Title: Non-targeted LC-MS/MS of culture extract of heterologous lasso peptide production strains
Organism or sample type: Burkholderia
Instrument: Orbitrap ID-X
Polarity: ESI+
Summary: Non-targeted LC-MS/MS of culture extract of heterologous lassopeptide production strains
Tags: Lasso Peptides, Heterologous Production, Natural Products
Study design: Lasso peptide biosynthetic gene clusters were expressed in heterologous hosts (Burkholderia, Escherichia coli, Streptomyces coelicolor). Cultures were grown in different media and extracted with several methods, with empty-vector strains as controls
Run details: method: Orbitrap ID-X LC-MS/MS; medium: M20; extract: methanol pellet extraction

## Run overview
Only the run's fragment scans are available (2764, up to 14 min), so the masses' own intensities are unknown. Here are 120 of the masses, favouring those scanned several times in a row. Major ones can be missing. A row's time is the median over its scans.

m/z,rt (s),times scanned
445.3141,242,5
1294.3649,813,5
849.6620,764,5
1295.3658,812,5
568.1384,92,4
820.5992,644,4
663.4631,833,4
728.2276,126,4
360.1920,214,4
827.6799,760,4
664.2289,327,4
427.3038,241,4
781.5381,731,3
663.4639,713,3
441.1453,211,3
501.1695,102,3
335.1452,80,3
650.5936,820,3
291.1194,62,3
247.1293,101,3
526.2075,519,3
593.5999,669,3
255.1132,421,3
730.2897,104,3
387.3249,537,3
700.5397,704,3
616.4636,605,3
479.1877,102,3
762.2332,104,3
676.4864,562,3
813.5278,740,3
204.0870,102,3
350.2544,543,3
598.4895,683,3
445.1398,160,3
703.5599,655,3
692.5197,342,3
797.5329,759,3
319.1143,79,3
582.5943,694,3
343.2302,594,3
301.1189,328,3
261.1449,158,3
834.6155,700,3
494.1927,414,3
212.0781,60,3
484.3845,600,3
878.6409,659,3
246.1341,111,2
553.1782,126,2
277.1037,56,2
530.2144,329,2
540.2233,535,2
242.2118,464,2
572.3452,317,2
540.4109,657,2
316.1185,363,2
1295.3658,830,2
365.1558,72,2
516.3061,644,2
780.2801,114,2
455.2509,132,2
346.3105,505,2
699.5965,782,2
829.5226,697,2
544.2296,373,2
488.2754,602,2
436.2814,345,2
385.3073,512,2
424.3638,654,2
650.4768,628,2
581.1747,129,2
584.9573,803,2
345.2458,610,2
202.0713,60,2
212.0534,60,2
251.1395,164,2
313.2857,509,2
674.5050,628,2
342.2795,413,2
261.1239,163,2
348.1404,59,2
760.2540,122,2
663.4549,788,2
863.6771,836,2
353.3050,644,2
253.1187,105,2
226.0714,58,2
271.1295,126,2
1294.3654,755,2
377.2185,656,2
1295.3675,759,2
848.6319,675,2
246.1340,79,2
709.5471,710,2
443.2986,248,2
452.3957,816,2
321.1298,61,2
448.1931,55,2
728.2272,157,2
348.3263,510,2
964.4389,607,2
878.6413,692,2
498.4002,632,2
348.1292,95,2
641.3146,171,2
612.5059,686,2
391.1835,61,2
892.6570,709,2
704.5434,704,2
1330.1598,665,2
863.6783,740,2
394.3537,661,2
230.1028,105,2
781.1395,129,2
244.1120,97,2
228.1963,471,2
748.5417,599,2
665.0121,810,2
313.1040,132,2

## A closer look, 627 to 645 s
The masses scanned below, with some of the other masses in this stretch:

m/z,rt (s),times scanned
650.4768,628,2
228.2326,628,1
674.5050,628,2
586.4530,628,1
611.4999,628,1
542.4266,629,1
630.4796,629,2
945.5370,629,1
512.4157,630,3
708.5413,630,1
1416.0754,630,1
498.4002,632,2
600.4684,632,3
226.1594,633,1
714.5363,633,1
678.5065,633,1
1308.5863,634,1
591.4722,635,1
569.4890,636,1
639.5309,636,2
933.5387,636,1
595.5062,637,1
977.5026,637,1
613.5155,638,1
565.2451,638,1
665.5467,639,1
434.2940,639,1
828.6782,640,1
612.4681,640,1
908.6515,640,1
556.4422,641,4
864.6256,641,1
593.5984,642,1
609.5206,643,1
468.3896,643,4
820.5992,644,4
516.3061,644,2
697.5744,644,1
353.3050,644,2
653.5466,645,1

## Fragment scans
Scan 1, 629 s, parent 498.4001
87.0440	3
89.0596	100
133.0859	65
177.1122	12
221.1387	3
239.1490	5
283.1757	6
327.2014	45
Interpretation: [M+NH4]+ of C25H52O8; a weak lead is CCCCCCCCCCCOCCOCCOCCOCCOCCOCCOCCO or something close to it. Class: Organooxygen compounds.
Fragment ions: 327.2014 = C14H31O8+ | 283.1757 = C12H27O7+ | 239.1490 = C10H23O6+ | 177.1122 = C8H17O4+ | 133.0859 = C6H13O3+ | 89.0596 = C4H9O2+

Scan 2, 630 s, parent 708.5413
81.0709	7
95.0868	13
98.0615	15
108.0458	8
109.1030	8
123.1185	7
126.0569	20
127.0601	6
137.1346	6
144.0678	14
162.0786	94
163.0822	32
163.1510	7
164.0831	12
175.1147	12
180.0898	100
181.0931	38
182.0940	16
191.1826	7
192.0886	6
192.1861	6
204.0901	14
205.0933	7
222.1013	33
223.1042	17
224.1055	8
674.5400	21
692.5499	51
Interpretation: The ion is C41H74NO8+. This scan alone may not settle the call. Much of the strong signal is not assigned to this ion.

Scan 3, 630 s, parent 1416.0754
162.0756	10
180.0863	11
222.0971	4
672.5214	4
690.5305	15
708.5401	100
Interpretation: The ion is C82H147N2O16+. This ion alone may not settle the call. Much of the strong signal is not assigned to this ion.

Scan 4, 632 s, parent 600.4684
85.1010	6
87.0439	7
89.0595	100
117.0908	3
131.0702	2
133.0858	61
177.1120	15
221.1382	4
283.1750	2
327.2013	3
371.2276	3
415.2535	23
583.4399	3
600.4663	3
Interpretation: Likely Polidocanol, CCCCCCCCCCCCOCCOCCOCCOCCOCCOCCOCCOCCOCCO or a close isomer (C30H62O10, [M+NH4]+). Class: Organooxygen compounds.
Fragment ions: 600.4663 = C30H66NO10+ (precursor) | 415.2535 = C18H39O10+ | 221.1382 = C10H21O5+ | 177.1120 = C8H17O4+ | 133.0858 = C6H13O3+ | 89.0595 = C4H9O2+ | 87.0439 = C4H7O2+ | 85.1010 = C6H13+

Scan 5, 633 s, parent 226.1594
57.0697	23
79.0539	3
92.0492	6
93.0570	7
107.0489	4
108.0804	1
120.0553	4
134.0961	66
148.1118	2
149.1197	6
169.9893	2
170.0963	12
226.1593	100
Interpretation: The ion is C16H20N+. Class: Benzene and substituted derivatives.
Fragment ions: 226.1593 = C16H20N+ (precursor) | 170.0963 = C12H12N+ (loss of C4H8) | 134.0961 = C9H12N+ (loss of C7H8) | 93.0570 = C6H7N+• | 92.0492 = C6H6N+ | 79.0539 = C6H7+ | 57.0697 = C4H9+

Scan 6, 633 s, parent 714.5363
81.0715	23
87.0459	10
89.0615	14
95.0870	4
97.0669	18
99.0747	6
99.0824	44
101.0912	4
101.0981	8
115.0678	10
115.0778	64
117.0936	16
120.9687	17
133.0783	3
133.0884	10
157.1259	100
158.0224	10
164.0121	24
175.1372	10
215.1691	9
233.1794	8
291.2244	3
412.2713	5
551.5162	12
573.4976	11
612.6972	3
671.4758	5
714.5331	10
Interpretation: Best ion formula, uncertain: C36H76NO12+. Much of the strong signal is not assigned to this ion.

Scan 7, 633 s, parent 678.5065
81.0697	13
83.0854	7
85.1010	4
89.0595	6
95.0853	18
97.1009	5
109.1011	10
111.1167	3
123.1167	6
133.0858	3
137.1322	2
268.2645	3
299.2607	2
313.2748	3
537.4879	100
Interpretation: Level 3: PE 31:0 | C36H72NO8P | [M+H]+. Sum composition; the individual chains are not resolved.
Fragment ions: 537.4879 = C34H65O4+ | 123.1167 = C9H15+ | 109.1011 = C8H13+ | 97.1009 = C7H13+ | 95.0853 = C7H11+ | 83.0854 = C6H11+ | 81.0697 = C6H9+

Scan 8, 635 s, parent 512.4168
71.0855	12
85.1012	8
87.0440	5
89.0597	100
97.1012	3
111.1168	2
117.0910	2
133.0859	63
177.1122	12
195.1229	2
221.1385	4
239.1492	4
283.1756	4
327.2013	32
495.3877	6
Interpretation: [M+NH4]+ of C26H54O8; a weak lead is Dodecylheptaglycol, CCCCCCCCCCCCOCCOCCOCCOCCOCCOCCOCCO or something close to it. Class: Organooxygen compounds.
Fragment ions: 495.3877 = C26H55O8+ (loss of NH3) | 327.2013 = C14H31O8+ | 283.1756 = C12H27O7+ | 177.1122 = C8H17O4+ | 133.0859 = C6H13O3+ | 89.0597 = C4H9O2+ | 87.0440 = C4H7O2+ | 85.1012 = C6H13+ | 71.0855 = C5H11+

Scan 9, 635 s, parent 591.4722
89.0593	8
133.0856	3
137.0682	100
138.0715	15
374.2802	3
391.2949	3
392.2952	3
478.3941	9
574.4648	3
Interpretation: [M+Na]+ of C33H64N2O5; a weak lead is 5-amino-2-(8-dodecanoyloxyhexadecanoylamino)pentanoic acid, CCCCCCCCCCCC(=O)OC(CCCCCCCC)CCCCCCC(=O)NC(CCCN)C(=O)O or something close to it. Class: Carboxylic acids and derivatives. This ion alone may not settle the call.
Fragment ions: 137.0682 = C5H10N2NaO+

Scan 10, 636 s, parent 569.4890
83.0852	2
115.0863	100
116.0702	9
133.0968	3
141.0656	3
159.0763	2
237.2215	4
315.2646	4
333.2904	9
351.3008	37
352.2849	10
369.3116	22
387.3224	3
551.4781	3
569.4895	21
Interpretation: Comes out with scan 9, and together they fit one molecule, C33H64N2O5, as [M+Na]+ there and [M+H]+ here. So this ion is probably C33H65N2O5+.
Fragment ions: 569.4895 = C33H65N2O5+ (precursor) | 369.3116 = C21H41N2O3+ | 352.2849 = C21H38NO3+ | 351.3008 = C21H39N2O2+ | 315.2646 = C17H35N2O3+ | 237.2215 = C16H29O+ | 116.0702 = C5H10NO2+ | 115.0863 = C5H11N2O+

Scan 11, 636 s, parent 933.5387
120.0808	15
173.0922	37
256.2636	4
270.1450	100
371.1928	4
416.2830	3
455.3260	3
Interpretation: Fragments with one fitting formula: 173.0922 C7H13N2O3+, 120.0808 C8H10N+.

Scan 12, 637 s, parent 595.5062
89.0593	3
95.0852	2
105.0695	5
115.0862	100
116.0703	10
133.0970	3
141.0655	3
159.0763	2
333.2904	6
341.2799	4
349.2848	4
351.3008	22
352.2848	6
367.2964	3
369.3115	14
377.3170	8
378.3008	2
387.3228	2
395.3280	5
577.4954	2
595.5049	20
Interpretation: [M+H]+ of C35H66N2O5; a weak lead is CCCCCCCCC=CC(CCCCCCC(=O)NC(CCCN)C(=O)O)OC(=O)CCCCCCCCCCC or something close to it. Class: Carboxylic acids and derivatives.
Fragment ions: 595.5049 = C35H67N2O5+ (precursor) | 395.3280 = C23H43N2O3+ | 377.3170 = C23H41N2O2+ | 369.3115 = C21H41N2O3+ | 352.2848 = C21H38NO3+ | 351.3008 = C21H39N2O2+ | 333.2904 = C21H37N2O+ | 116.0703 = C5H10NO2+ | 115.0862 = C5H11N2O+ | 105.0695 = C8H9+
Structure candidates for C35H66N2O5 [M+H]+, most likely first: CCCCCCCCC=CC(CCCCCCC(=O)NC(CCCN)C(=O)O)OC(=O)CCCCCCCCCCC 0.20 | something else 0.80

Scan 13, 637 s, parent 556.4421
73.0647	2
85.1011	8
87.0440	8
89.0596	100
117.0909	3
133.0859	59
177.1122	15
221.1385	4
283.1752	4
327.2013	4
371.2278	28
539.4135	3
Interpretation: Likely Octaethylene glycol monododecyl ether, CCCCCCCCCCCCOCCOCCOCCOCCOCCOCCOCCOCCO or a close isomer (C28H58O9, [M+NH4]+). Class: Organooxygen compounds.
Fragment ions: 371.2278 = C16H35O9+ | 177.1122 = C8H17O4+ | 133.0859 = C6H13O3+ | 89.0596 = C4H9O2+ | 87.0440 = C4H7O2+ | 85.1011 = C6H13+

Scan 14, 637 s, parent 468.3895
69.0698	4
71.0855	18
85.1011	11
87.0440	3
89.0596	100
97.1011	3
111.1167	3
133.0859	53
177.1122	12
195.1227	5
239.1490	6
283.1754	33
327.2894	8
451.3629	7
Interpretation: Likely formula C24H50O7 ([M+NH4]+, ion C24H54NO7+). Class: Organooxygen compounds.
Fragment ions: 451.3629 = C24H51O7+ (loss of NH3) | 283.1754 = C12H27O7+ | 239.1490 = C10H23O6+ | 195.1227 = C8H19O5+ | 85.1011 = C6H13+ | 71.0855 = C5H11+
Structure candidates for C24H50O7 [M+NH4]+, most likely first: Hexaethylene glycol monododecyl ether, CCCCCCCCCCCCOCCOCCOCCOCCOCCOCCO 0.56 | something else 0.44

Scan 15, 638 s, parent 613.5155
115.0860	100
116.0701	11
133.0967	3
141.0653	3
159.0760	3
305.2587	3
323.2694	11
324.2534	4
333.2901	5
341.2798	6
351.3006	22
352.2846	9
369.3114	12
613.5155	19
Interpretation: Likely formula C35H68N2O6 ([M+H]+, ion C35H69N2O6+). Class: Carboxylic acids and derivatives.
Fragment ions: 613.5155 = C35H69N2O6+ (precursor) | 369.3114 = C21H41N2O3+ | 352.2846 = C21H38NO3+ | 351.3006 = C21H39N2O2+ | 341.2798 = C19H37N2O3+ | 333.2901 = C21H37N2O+ | 324.2534 = C19H34NO3+ | 323.2694 = C19H35N2O2+ | 116.0701 = C5H10NO2+ | 115.0860 = C5H11N2O+
Structure candidates for C35H68N2O6 [M+H]+, most likely first: CCCCCCCCCCCCCC(O)CC(=O)OC(CCCCCCCCCCC)CC(=O)NC(CCCN)C(=O)O (in silico) 0.20 | something else 0.80

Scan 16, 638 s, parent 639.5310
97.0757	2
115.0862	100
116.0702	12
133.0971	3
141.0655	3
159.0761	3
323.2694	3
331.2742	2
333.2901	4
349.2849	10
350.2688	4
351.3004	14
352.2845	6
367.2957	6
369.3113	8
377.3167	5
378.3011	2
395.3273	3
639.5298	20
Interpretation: Likely formula C37H70N2O6 ([M+H]+, ion C37H71N2O6+). Class: Carboxylic acids and derivatives.
Fragment ions: 639.5298 = C37H71N2O6+ (precursor) | 377.3167 = C23H41N2O2+ | 369.3113 = C21H41N2O3+ | 367.2957 = C21H39N2O3+ | 352.2845 = C21H38NO3+ | 351.3004 = C21H39N2O2+ | 349.2849 = C21H37N2O2+ | 116.0702 = C5H10NO2+ | 115.0862 = C5H11N2O+

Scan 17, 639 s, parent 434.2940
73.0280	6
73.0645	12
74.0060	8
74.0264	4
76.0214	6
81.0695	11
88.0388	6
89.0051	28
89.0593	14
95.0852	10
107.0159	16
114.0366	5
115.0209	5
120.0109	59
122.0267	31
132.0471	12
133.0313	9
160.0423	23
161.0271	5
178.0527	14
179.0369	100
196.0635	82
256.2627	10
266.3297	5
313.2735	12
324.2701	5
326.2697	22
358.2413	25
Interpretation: Likely formula C22H43NO5S ([M+H]+, ion C22H44NO5S+). Class: Carboxylic acids and derivatives.
Fragment ions: 358.2413 = C19H36NO3S+ (loss of C3H8O2) | 326.2697 = C19H36NO3+ | 313.2735 = C19H37O3+ | 256.2627 = C16H34NO+ | 196.0635 = C6H14NO4S+ | 179.0369 = C6H11O4S+ | 178.0527 = C6H12NO3S+ | 161.0271 = C6H9O3S+ | 160.0423 = C6H10NO2S+ | 133.0313 = C5H9O2S+ | 132.0471 = C5H10NOS+ | 122.0267 = C3H8NO2S+ | 120.0109 = C3H6NO2S+ | 115.0209 = C5H7OS+ | 114.0366 = C5H8NS+ | 107.0159 = C3H7O2S+ | 95.0852 = C7H11+ | 89.0051 = C3H5OS+ | 88.0388 = C3H6NO2+ | 81.0695 = C6H9+ | 76.0214 = C2H6NS+ | 74.0060 = C2H4NS+ | 73.0645 = C4H9O+ | 73.0280 = C3H5O2+
Structure candidates for C22H43NO5S [M+H]+, most likely first: CCCCCCCCCCCCCCCC(=O)NC(CSCC(O)CO)C(=O)O 0.50 | CCCCCCCCCCCCCCCC(=O)NC(CSC(CO)CO)C(=O)O 0.09 | something else 0.41

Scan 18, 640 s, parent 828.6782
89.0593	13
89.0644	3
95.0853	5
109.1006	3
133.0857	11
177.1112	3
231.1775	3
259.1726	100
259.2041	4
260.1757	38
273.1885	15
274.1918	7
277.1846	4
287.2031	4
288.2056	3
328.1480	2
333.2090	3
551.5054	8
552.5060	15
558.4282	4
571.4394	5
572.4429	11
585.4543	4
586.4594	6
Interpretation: Fragments with one fitting formula: 95.0853 C7H11+, 89.0593 C4H9O2+.

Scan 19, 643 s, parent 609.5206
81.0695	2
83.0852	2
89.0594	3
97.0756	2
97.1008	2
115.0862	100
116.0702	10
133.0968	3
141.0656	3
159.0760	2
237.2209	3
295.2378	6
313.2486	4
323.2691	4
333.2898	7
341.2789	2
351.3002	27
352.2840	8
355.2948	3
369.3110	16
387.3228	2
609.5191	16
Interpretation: Likely formula C36H68N2O5 ([M+H]+, ion C36H69N2O5+). Class: Carboxylic acids and derivatives.
Fragment ions: 609.5191 = C36H69N2O5+ (precursor) | 369.3110 = C21H41N2O3+ | 352.2840 = C21H38NO3+ | 351.3002 = C21H39N2O2+ | 333.2898 = C21H37N2O+ | 323.2691 = C19H35N2O2+ | 295.2378 = C17H31N2O2+ | 116.0702 = C5H10NO2+ | 115.0862 = C5H11N2O+
Structure candidates for C36H68N2O5 [M+H]+, most likely first: CCCCCC=CCCCCCCCC(=O)OC(CCCCCCCC)CCCCCCC(=O)NC(CCCN)C(=O)O 0.10 | something else 0.90

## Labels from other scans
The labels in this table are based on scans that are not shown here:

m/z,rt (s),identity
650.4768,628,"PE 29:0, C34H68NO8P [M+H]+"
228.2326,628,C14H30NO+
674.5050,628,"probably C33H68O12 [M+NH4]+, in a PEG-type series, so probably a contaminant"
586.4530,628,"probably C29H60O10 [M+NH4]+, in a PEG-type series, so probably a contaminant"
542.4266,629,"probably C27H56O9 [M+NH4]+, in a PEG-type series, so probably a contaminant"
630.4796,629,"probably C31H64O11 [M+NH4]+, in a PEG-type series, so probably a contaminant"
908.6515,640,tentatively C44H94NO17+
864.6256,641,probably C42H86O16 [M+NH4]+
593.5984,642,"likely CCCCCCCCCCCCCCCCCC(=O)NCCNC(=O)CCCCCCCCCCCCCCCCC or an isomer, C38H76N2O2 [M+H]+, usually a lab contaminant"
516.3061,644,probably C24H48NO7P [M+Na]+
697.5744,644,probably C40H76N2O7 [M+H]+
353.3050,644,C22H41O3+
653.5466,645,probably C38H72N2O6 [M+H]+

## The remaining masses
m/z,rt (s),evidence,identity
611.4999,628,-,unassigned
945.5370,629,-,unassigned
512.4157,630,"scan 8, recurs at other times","tentatively Dodecylheptaglycol or an isomer, C26H54O8 [M+NH4]+, usually a lab contaminant (perhaps background, or a peak's tail)"
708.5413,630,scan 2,probably C41H74NO8+ (the spectrum may be mixed)
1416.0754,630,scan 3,probably C82H147N2O16+ (the spectrum may be mixed)
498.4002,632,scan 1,"tentatively CCCCCCCCCCCOCCOCCOCCOCCOCCOCCOCCO or an isomer, C25H52O8 [M+NH4]+, usually a lab contaminant"
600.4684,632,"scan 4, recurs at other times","likely Polidocanol or an isomer, C30H62O10 [M+NH4]+, usually a lab contaminant (perhaps background, or a peak's tail)"
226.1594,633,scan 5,C16H20N+
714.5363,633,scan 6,tentatively C36H76NO12+ (the spectrum may be mixed)
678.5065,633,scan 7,"PE 31:0, C36H72NO8P [M+H]+"
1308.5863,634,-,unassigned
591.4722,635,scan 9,"tentatively 5-amino-2-(8-dodecanoyloxyhexadecanoylamino)pentanoic acid or an isomer, C33H64N2O5 [M+Na]+"
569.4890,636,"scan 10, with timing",probably [M+H]+ of the molecule that gives 591.4722 (C33H64N2O5)
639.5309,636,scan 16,probably C37H70N2O6 [M+H]+
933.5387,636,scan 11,unassigned
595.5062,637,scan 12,"tentatively CCCCCCCCC=CC(CCCCCCC(=O)NC(CCCN)C(=O)O)OC(=O)CCCCCCCCCCC or an isomer, C35H66N2O5 [M+H]+"
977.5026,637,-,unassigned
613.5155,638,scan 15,probably C35H68N2O6 [M+H]+
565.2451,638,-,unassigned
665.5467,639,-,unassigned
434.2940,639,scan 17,probably C22H43NO5S [M+H]+
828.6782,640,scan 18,unassigned
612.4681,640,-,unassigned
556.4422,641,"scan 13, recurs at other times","likely Octaethylene glycol monododecyl ether or an isomer, C28H58O9 [M+NH4]+, usually a lab contaminant (perhaps background, or a peak's tail)"
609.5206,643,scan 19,probably C36H68N2O5 [M+H]+
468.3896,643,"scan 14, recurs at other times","probably C24H50O7 [M+NH4]+ (perhaps background, or a peak's tail)"
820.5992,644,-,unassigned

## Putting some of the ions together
- At 635 s, 2 masses probably come from one molecule, tentatively 5-amino-2-(8-dodecanoyloxyhexadecanoylamino)pentanoic acid or an isomer (C33H64N2O5): 591.4722 [M+Na]+ and 569.4890 [M+H]+.